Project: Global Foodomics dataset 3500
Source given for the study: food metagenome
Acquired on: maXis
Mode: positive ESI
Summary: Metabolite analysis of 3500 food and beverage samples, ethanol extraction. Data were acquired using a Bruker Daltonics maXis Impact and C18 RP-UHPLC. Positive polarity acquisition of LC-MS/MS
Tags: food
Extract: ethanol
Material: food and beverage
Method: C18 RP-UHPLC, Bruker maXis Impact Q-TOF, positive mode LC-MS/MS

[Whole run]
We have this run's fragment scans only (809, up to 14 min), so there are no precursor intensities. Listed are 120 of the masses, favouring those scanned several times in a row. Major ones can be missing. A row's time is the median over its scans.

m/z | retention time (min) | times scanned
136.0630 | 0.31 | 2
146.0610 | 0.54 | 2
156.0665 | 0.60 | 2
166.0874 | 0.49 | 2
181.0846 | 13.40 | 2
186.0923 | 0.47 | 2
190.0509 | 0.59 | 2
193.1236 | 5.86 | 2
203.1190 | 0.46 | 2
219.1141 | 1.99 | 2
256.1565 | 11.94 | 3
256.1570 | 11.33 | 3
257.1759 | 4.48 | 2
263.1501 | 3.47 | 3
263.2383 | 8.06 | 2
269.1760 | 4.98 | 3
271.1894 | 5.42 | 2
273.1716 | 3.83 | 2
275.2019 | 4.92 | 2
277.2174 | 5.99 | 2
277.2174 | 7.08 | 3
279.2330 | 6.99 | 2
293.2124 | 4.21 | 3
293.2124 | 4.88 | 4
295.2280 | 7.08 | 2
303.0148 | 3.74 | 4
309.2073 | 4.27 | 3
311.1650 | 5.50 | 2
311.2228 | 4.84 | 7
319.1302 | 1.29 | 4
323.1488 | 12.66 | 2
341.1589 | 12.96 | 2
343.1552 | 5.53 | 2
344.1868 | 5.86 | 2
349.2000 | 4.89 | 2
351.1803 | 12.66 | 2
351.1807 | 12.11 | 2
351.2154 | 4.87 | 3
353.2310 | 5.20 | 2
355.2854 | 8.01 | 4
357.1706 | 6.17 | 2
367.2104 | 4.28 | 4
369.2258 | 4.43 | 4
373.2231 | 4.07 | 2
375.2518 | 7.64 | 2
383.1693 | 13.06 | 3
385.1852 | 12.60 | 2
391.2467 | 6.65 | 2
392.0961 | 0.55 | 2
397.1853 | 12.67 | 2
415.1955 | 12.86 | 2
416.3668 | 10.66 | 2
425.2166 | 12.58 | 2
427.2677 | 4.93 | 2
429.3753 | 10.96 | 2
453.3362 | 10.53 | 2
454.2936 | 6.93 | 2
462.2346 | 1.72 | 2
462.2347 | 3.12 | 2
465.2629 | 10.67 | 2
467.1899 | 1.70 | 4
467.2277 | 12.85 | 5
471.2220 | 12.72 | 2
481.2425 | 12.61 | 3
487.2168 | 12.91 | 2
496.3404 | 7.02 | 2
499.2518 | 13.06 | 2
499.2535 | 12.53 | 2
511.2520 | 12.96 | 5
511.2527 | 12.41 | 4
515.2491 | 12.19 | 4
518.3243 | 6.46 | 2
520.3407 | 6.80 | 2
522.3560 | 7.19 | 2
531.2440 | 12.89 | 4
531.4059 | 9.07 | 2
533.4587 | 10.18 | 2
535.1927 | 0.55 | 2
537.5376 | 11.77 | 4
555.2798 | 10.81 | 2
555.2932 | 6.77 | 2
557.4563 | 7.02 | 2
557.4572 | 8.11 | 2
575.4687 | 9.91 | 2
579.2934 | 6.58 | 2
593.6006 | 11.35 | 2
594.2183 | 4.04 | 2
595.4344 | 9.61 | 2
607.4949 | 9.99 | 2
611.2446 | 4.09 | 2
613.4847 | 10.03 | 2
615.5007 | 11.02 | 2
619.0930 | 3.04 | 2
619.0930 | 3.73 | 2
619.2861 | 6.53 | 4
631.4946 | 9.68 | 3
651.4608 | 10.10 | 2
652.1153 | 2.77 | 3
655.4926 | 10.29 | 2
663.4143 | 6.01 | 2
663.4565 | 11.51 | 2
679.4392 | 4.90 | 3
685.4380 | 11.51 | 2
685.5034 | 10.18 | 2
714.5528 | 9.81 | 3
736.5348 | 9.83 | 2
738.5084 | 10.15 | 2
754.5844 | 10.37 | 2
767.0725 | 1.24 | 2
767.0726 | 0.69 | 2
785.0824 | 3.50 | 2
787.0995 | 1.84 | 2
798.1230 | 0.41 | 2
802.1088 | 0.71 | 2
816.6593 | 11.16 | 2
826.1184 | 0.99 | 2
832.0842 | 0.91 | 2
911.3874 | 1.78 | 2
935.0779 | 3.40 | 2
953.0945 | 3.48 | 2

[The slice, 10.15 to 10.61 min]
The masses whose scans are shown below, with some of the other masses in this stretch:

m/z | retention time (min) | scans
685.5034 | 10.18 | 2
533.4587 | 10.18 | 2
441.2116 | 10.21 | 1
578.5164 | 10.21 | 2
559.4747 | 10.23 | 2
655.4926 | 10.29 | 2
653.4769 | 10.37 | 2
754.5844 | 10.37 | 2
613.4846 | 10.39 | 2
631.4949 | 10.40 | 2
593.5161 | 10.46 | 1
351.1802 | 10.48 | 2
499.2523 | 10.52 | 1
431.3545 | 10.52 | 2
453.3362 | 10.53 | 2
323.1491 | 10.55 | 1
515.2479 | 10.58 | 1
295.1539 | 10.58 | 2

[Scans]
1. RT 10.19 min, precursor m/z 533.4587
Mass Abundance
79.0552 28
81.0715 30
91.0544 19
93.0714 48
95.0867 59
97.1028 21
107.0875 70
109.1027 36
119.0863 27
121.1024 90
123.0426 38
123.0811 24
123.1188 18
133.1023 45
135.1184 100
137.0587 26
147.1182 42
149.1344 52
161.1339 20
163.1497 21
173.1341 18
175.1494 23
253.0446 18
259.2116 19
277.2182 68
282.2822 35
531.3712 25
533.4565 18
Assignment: The ion is C34H61O4+. Estimated probability 0.97. Likely class: Fatty Acyls.
Peak formulas, by exact mass:
  533.4565 precursor
  277.2182 C18H29O2+
  175.1494 C13H19+
  173.1341 C13H17+
  163.1497 C12H19+
  161.1339 C12H17+
  149.1344 C11H17+
  147.1182 C11H15+
  135.1184 C10H15+
  133.1023 C10H13+
  123.1188 C9H15+
  121.1024 C9H13+
  119.0863 C9H11+
  109.1027 C8H13+
  97.1028 C7H13+
  95.0867 C7H11+
  93.0714 C7H9+
  91.0544 C7H7+
  81.0715 C6H9+
  79.0552 C6H7+

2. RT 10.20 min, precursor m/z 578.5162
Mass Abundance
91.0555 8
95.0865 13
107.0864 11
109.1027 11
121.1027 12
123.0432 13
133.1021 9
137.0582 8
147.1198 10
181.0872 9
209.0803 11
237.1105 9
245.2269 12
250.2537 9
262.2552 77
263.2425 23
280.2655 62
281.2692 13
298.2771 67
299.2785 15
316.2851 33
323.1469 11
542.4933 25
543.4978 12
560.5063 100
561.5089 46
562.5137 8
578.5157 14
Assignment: The ion is C36H68NO4+. Estimated probability 1.00.
Peak formulas, by exact mass:
  578.5157 precursor
  560.5063 C36H66NO3+ loss of H2O
  298.2771 C18H36NO2+
  280.2655 C18H34NO+
  262.2552 C18H32N+
  250.2537 C17H32N+
  245.2269 C18H29+
  181.0872 C10H13O3+
  133.1021 C10H13+
  121.1027 C9H13+
  109.1027 C8H13+
  107.0864 C8H11+
  95.0865 C7H11+
  91.0555 C7H7+

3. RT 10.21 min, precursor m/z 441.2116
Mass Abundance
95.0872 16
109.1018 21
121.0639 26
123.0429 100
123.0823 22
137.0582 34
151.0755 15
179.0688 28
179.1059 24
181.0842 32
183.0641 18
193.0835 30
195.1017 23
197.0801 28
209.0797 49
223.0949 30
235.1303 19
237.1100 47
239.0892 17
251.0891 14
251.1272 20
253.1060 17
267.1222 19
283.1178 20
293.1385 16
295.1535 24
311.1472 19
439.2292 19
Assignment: Likely formula C20H34O9 ([M+Na]+, ion C20H34NaO9+). Estimated probability 0.83.
Peak formulas, by exact mass:
  311.1472 C14H24NaO6+ loss of C6H10O3
  295.1535 C14H24NaO5+ loss of C6H10O4
  293.1385 C14H22NaO5+ loss of C6H12O4
  283.1178 C12H20NaO6+ loss of C8H14O3
  267.1222 C12H20NaO5+ loss of C8H14O4
  253.1060 C11H18NaO5+ loss of C9H16O4
  251.1272 C12H20NaO4+ loss of C8H14O5
  223.0949 C10H16NaO4+
  209.0797 C9H14NaO4+
  197.0801 C8H14NaO4+
  195.1017 C9H16NaO3+
  183.0641 C7H12NaO4+
  181.0842 C8H14NaO3+
  179.1059 C9H16NaO2+
  179.0688 C8H12NaO3+
  137.0582 C6H10NaO2+
  123.0429 C5H8NaO2+
  121.0639 C6H10NaO+
  109.1018 C8H13+
  95.0872 C7H11+

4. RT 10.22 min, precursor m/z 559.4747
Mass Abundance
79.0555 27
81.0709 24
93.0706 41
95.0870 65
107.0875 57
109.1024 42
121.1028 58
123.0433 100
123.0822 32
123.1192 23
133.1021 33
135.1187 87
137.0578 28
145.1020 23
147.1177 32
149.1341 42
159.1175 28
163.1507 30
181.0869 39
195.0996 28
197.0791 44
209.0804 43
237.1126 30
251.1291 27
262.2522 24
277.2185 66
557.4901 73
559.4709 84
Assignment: Small ions: 159.1175 C12H15+, 149.1341 C11H17+, 147.1177 C11H15+, 145.1020 C11H13+, 135.1187 C10H15+, 133.1021 C10H13+, 121.1028 C9H13+, 109.1024 C8H13+, 95.0870 C7H11+, 93.0706 C7H9+, 81.0709 C6H9+, 79.0555 C6H7+.

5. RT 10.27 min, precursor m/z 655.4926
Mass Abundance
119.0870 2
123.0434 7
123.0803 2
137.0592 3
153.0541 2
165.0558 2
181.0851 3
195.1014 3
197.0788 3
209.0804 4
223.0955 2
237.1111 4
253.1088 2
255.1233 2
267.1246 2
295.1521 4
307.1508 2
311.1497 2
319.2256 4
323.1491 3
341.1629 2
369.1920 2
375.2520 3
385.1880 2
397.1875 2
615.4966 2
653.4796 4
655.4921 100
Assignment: Likely formula C39H68O6 ([M+Na]+, ion C39H68NaO6+). This scan alone may not settle the call. Estimated probability 0.73.
Peak formulas, by exact mass:
  655.4921 precursor
  375.2520 C21H36NaO4+
  323.1491 C15H24NaO6+
  319.2256 C18H32NaO3+
  267.1246 C14H19O5+
  253.1088 C13H17O5+
  237.1111 C11H18NaO4+
  223.0955 C10H16NaO4+
  209.0804 C9H14NaO4+
  197.0788 C8H14NaO4+
  195.1014 C9H16NaO3+
  181.0851 C8H14NaO3+
  165.0558 C9H9O3+
  153.0541 C6H10NaO3+
  137.0592 C6H10NaO2+
  123.0434 C5H8NaO2+
  119.0870 C9H11+

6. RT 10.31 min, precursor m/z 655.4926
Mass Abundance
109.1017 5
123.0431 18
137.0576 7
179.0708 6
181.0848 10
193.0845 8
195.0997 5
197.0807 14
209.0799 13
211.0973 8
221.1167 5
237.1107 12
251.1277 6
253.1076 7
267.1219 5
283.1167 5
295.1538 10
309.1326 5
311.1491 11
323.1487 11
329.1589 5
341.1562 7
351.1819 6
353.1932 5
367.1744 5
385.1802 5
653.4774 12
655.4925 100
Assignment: Ion formula probably C39H68NaO6+. This scan alone may not settle the call. Estimated probability 0.66.
Peak formulas, by exact mass:
  655.4925 precursor
  323.1487 C15H24NaO6+
  311.1491 C14H24NaO6+
  309.1326 C14H22NaO6+
  295.1538 C14H24NaO5+
  283.1167 C12H20NaO6+
  267.1219 C12H20NaO5+
  251.1277 C12H20NaO4+
  237.1107 C11H18NaO4+
  221.1167 C11H18NaO3+
  211.0973 C11H15O4+
  209.0799 C9H14NaO4+
  197.0807 C8H14NaO4+
  195.0997 C9H16NaO3+
  193.0845 C9H14NaO3+
  181.0848 C8H14NaO3+
  179.0708 C10H11O3+
  137.0576 C6H10NaO2+
  123.0431 C5H8NaO2+
  109.1017 C8H13+

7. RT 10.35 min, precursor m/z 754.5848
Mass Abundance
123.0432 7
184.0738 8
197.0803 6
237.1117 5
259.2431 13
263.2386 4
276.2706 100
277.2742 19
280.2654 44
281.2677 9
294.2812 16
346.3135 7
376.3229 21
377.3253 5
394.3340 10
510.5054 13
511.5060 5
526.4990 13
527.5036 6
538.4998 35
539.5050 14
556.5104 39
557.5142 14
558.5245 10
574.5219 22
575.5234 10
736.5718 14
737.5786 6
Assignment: Likely formula C43H79NO9 ([M+H]+, ion C43H80NO9+). Estimated probability 0.98.
Peak formulas, by exact mass:
  574.5219 C37H68NO3+ loss of C6H12O6
  510.5054 C36H64N+
  394.3340 C24H44NO3+
  376.3229 C24H42NO2+
  346.3135 C23H40NO+
  294.2812 C19H36NO+
  280.2654 C18H34NO+
  276.2706 C19H34N+
  263.2386 C18H31O+
  259.2431 C19H31+

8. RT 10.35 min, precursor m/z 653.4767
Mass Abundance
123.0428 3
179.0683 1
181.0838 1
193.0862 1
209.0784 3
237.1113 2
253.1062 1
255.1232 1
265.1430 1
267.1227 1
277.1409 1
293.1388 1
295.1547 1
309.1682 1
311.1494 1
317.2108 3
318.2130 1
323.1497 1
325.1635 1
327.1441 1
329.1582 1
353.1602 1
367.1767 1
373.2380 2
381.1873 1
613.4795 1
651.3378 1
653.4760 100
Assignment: Ion formula probably C39H66NaO6+. Another ion of the same compound would help confirm this. Estimated probability 0.84.
Peak formulas, by exact mass:
  653.4760 precursor
  325.1635 C15H26NaO6+
  317.2108 C18H30NaO3+
  311.1494 C14H24NaO6+
  293.1388 C14H22NaO5+
  267.1227 C12H20NaO5+
  265.1430 C13H22NaO4+
  253.1062 C11H18NaO5+
  237.1113 C11H18NaO4+
  193.0862 C9H14NaO3+
  179.0683 C8H12NaO3+
  123.0428 C5H8NaO2+

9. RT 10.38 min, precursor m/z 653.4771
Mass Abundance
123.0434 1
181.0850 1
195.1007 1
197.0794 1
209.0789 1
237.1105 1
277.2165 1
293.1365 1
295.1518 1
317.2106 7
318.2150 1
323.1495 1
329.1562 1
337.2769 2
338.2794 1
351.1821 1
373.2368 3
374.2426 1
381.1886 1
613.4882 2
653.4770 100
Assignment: Ion formula probably C39H66NaO6+.
Peak formulas, by exact mass:
  653.4770 precursor
  373.2368 C21H34NaO4+
  337.2769 C21H37O3+
  323.1495 C15H24NaO6+
  317.2106 C18H30NaO3+
  277.2165 C16H30NaO2+
  237.1105 C11H18NaO4+
  209.0789 C9H14NaO4+
  197.0794 C8H14NaO4+
  195.1007 C9H16NaO3+
  181.0850 C8H14NaO3+
  123.0434 C5H8NaO2+

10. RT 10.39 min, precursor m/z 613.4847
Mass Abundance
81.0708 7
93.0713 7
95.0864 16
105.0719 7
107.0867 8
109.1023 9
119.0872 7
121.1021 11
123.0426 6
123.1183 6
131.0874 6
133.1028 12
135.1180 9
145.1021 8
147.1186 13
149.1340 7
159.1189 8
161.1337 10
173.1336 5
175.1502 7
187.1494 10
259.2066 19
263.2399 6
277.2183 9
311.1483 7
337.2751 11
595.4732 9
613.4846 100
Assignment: Ion formula probably C39H65O5+.
Peak formulas, by exact mass:
  613.4846 precursor
  595.4732 C39H63O4+ loss of H2O
  337.2751 C21H37O3+
  277.2183 C18H29O2+
  263.2399 C18H31O+
  259.2066 C18H27O+
  187.1494 C14H19+
  175.1502 C13H19+
  173.1336 C13H17+
  161.1337 C12H17+
  159.1189 C12H15+
  149.1340 C11H17+
  147.1186 C11H15+
  145.1021 C11H13+
  135.1180 C10H15+
  133.1028 C10H13+
  131.0874 C10H11+
  123.1183 C9H15+
  121.1021 C9H13+
  119.0872 C9H11+
  109.1023 C8H13+
  107.0867 C8H11+
  95.0864 C7H11+
  93.0713 C7H9+
  81.0708 C6H9+

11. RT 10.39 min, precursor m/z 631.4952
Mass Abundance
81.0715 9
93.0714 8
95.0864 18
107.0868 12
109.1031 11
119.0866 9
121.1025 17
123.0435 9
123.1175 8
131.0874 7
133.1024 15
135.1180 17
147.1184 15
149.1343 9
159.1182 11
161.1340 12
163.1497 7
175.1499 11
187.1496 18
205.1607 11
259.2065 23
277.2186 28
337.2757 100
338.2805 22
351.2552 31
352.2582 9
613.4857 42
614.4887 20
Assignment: Ion formula probably C39H67O6+.
Peak formulas, by exact mass:
  613.4857 C39H65O5+ loss of H2O
  351.2552 C21H35O4+
  337.2757 C21H37O3+
  277.2186 C18H29O2+
  259.2065 C18H27O+
  205.1607 C14H21O+
  187.1496 C14H19+
  175.1499 C13H19+
  163.1497 C12H19+
  161.1340 C12H17+
  159.1182 C12H15+
  149.1343 C11H17+
  147.1184 C11H15+
  135.1180 C10H15+
  133.1024 C10H13+
  131.0874 C10H11+
  123.1175 C9H15+
  121.1025 C9H13+
  119.0866 C9H11+
  107.0868 C8H11+
  95.0864 C7H11+
  93.0714 C7H9+
  81.0715 C6H9+

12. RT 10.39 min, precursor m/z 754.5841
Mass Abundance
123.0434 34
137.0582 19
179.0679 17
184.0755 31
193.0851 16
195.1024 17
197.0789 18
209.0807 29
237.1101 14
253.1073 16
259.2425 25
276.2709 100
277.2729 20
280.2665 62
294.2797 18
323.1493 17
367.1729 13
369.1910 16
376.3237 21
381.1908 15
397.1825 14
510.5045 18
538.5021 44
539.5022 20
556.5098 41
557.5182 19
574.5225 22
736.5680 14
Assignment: Precursor loses C6H12O6 to 574.5225.

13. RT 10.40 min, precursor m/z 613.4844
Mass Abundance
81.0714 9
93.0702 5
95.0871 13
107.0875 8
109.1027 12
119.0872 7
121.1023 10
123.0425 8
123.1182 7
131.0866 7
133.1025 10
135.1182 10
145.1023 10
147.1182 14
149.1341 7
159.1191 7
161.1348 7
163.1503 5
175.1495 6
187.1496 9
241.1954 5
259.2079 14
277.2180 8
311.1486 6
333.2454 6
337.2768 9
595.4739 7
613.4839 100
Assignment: The ion is C39H65O5+. Estimated probability 0.99.
Peak formulas, by exact mass:
  613.4839 precursor
  595.4739 C39H63O4+ loss of H2O
  337.2768 C21H37O3+
  333.2454 C21H33O3+
  277.2180 C18H29O2+
  259.2079 C18H27O+
  187.1496 C14H19+
  175.1495 C13H19+
  163.1503 C12H19+
  161.1348 C12H17+
  159.1191 C12H15+
  149.1341 C11H17+
  147.1182 C11H15+
  145.1023 C11H13+
  135.1182 C10H15+
  133.1025 C10H13+
  131.0866 C10H11+
  123.1182 C9H15+
  121.1023 C9H13+
  119.0872 C9H11+
  109.1027 C8H13+
  95.0871 C7H11+
  93.0702 C7H9+
  81.0714 C6H9+

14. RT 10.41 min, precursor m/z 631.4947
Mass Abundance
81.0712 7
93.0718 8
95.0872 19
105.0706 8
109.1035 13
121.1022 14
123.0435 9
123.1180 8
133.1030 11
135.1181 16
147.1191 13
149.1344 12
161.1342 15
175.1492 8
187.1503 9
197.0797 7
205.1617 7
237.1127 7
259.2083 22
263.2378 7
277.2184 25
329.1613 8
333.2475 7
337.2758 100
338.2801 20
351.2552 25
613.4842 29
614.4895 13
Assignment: Ion formula probably C39H67O6+.
Peak formulas, by exact mass:
  613.4842 C39H65O5+ loss of H2O
  351.2552 C21H35O4+
  337.2758 C21H37O3+
  277.2184 C18H29O2+
  263.2378 C18H31O+
  259.2083 C18H27O+
  237.1127 C13H17O4+
  187.1503 C14H19+
  175.1492 C13H19+
  161.1342 C12H17+
  149.1344 C11H17+
  147.1191 C11H15+
  135.1181 C10H15+
  133.1030 C10H13+
  123.1180 C9H15+
  121.1022 C9H13+
  105.0706 C8H9+
  95.0872 C7H11+
  81.0712 C6H9+

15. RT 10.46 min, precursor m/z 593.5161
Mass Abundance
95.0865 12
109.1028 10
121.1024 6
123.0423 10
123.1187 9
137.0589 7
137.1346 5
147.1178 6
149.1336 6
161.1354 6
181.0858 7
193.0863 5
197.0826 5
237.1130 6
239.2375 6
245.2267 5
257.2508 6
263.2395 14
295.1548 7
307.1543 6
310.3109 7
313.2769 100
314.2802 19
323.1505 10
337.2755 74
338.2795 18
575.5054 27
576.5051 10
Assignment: Likely formula C37H68O5 ([M+H]+, ion C37H69O5+). Estimated probability 0.96. Likely class: Glycerolipids.
Peak formulas, by exact mass:
  575.5054 C37H67O4+ loss of H2O
  337.2755 C21H37O3+
  313.2769 C19H37O3+
  263.2395 C18H31O+
  257.2508 C16H33O2+
  239.2375 C16H31O+
  237.1130 C13H17O4+
  197.0826 C10H13O4+
  193.0863 C11H13O3+
  149.1336 C11H17+
  147.1178 C11H15+
  137.1346 C10H17+
  123.1187 C9H15+
  121.1024 C9H13+
  109.1028 C8H13+
  95.0865 C7H11+

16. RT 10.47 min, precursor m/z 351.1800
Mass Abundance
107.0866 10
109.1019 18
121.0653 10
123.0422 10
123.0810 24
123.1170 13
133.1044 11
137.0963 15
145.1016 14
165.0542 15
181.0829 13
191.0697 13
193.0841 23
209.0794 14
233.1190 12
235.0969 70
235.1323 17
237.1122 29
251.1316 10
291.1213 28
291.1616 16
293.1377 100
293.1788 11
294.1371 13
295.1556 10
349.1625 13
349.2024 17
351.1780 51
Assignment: Small ions: 145.1016 C11H13+, 109.1019 C8H13+, 107.0866 C8H11+.

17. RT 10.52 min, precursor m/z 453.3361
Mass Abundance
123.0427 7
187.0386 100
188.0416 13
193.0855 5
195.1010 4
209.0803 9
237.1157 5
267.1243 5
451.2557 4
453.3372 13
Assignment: Ion formula probably C28H46NaO3+. Another ion of the same compound would help confirm this. Estimated probability 0.70.
Peak formulas, by exact mass:
  453.3372 precursor
  195.1010 C9H16NaO3+
  193.0855 C9H14NaO3+
  187.0386 C9H8NaO3+
  123.0427 C5H8NaO2+

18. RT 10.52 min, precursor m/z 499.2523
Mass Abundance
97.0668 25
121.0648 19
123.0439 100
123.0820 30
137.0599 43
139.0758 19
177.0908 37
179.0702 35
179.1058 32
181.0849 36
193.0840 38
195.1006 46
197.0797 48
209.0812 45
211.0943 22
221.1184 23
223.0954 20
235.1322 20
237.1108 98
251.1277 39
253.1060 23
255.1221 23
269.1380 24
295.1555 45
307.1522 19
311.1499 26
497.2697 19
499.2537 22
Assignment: Not annotated.

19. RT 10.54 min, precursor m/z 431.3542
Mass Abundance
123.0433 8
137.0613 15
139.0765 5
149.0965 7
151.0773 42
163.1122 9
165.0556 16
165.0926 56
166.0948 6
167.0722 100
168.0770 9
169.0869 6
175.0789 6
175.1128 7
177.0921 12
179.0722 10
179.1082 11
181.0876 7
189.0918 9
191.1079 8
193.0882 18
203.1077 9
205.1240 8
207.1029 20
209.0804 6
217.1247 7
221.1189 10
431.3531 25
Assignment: Likely formula C28H46O3 ([M+H]+, ion C28H47O3+). Estimated probability 0.70.
Candidates for C28H46O3 [M+H]+, with the chance of each:
  CC1=C(C)C2=C(CCC(C)(CCCC(C)CCCC(C)CCCC(C)C)O2)C(=O)C1=O 11%
  CC(=CCC1=C(O)C(C)=C(C)C(=O)C1=O)CCCC(C)CCCC(C)CCCC(C)C 6%
  Cc1c(O)cc2c(c1C)OC(C)(CCCC(C)CCCC(C)CCCC(C)C)CC2=O 5%
  Cc1c(O)cc2c(c1C=O)OC(C)(CCCC(C)CCCC(C)CCCC(C)C)CC2 3%
  something else 75%
Peak formulas, by exact mass:
  431.3531 precursor
  221.1189 C13H17O3+
  217.1247 C14H17O2+
  207.1029 C12H15O3+
  205.1240 C13H17O2+
  203.1077 C13H15O2+
  193.0882 C11H13O3+
  191.1079 C12H15O2+
  189.0918 C12H13O2+
  181.0876 C10H13O3+
  179.1082 C11H15O2+
  179.0722 C10H11O3+
  177.0921 C11H13O2+
  175.1128 C12H15O+
  169.0869 C9H13O3+
  167.0722 C9H11O3+
  165.0926 C10H13O2+
  165.0556 C9H9O3+
  163.1122 C11H15O+
  151.0773 C9H11O2+
  149.0965 C10H13O+
  139.0765 C8H11O2+
  137.0613 C8H9O2+

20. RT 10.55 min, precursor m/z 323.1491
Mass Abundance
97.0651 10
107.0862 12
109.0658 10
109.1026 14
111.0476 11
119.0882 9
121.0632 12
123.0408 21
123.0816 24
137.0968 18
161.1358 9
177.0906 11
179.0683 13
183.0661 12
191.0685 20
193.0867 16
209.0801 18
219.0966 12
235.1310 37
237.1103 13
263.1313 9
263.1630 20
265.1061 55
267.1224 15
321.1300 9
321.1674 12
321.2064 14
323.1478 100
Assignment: Ion formula probably C15H24NaO6+. This scan alone may not settle the call. Estimated probability 0.52.
Peak formulas, by exact mass:
  323.1478 precursor
  267.1224 C12H20NaO5+ loss of C3H4O
  265.1061 C12H18NaO5+ loss of C3H6O
  263.1313 C15H19O4+
  237.1103 C11H18NaO4+ loss of C4H6O2
  235.1310 C12H20NaO3+ loss of C3H4O3
  209.0801 C9H14NaO4+ loss of C6H10O2
  193.0867 C11H13O3+
  191.0685 C9H12NaO3+ loss of C6H12O3
  183.0661 C9H11O4+ loss of C6H13NaO2
  179.0683 C8H12NaO3+ loss of C7H12O3
  177.0906 C9H14NaO2+ loss of C6H10O4
  137.0968 C9H13O+ loss of C6H11NaO5
  121.0632 C6H10NaO+
  109.1026 C8H13+
  109.0658 C7H9O+
  107.0862 C8H11+
  97.0651 C6H9O+

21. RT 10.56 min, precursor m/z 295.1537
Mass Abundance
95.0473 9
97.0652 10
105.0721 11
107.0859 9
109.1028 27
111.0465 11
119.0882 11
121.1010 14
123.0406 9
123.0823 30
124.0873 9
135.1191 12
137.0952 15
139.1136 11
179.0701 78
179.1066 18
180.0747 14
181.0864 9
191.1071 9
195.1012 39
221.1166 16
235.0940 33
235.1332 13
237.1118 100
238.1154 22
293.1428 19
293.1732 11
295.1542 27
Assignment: Ion formula probably C16H23O5+. The call may need more than this one scan.

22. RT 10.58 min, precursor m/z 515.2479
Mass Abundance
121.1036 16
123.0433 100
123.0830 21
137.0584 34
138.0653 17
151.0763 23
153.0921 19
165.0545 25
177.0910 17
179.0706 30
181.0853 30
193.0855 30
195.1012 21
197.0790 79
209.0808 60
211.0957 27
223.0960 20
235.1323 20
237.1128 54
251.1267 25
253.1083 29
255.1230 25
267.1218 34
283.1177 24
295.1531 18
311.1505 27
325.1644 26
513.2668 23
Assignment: Ion formula probably C23H40NaO11+. This scan alone may not settle the call. Estimated probability 0.51.
Peak formulas, by exact mass:
  325.1644 C15H26NaO6+ loss of C8H14O5
  295.1531 C14H24NaO5+
  283.1177 C12H20NaO6+
  267.1218 C12H20NaO5+
  255.1230 C11H20NaO5+
  251.1267 C12H20NaO4+
  235.1323 C12H20NaO3+
  223.0960 C10H16NaO4+
  211.0957 C9H16NaO4+
  209.0808 C9H14NaO4+
  197.0790 C8H14NaO4+
  195.1012 C9H16NaO3+
  193.0855 C9H14NaO3+
  181.0853 C8H14NaO3+
  179.0706 C10H11O3+
  177.0910 C9H14NaO2+
  165.0545 C7H10NaO3+
  153.0921 C9H13O2+
  151.0763 C9H11O2+
  137.0584 C6H10NaO2+
  123.0433 C5H8NaO2+

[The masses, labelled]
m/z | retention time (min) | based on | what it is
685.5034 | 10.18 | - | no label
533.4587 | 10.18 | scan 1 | C34H61O4+
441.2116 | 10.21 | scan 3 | probably C20H34O9 [M+Na]+
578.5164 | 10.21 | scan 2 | C36H68NO4+
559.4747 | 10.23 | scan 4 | no label
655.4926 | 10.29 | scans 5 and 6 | probably C39H68O6 [M+Na]+
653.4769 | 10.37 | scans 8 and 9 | tentatively C39H66NaO6+
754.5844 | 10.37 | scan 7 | probably C43H79NO9 [M+H]+
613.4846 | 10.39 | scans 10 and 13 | tentatively C39H65O5+
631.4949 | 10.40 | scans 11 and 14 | tentatively C39H67O6+
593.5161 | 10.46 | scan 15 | probably C37H68O5 [M+H]+
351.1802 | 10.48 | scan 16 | no label
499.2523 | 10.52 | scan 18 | no label
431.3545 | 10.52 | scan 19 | probably C28H46O3 [M+H]+
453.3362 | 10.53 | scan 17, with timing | probably [M+Na]+ of the molecule that gives 431.3545 (C28H46O3)
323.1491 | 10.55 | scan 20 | tentatively C15H24NaO6+
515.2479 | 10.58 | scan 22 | tentatively C23H40NaO11+
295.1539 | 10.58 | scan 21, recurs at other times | tentatively C16H23O5+ (perhaps background, or a peak's tail)

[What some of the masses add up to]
- At 10.52 min, 2 masses probably come from one molecule, C28H46O3: 431.3545 [M+H]+ and 453.3362 [M+Na]+.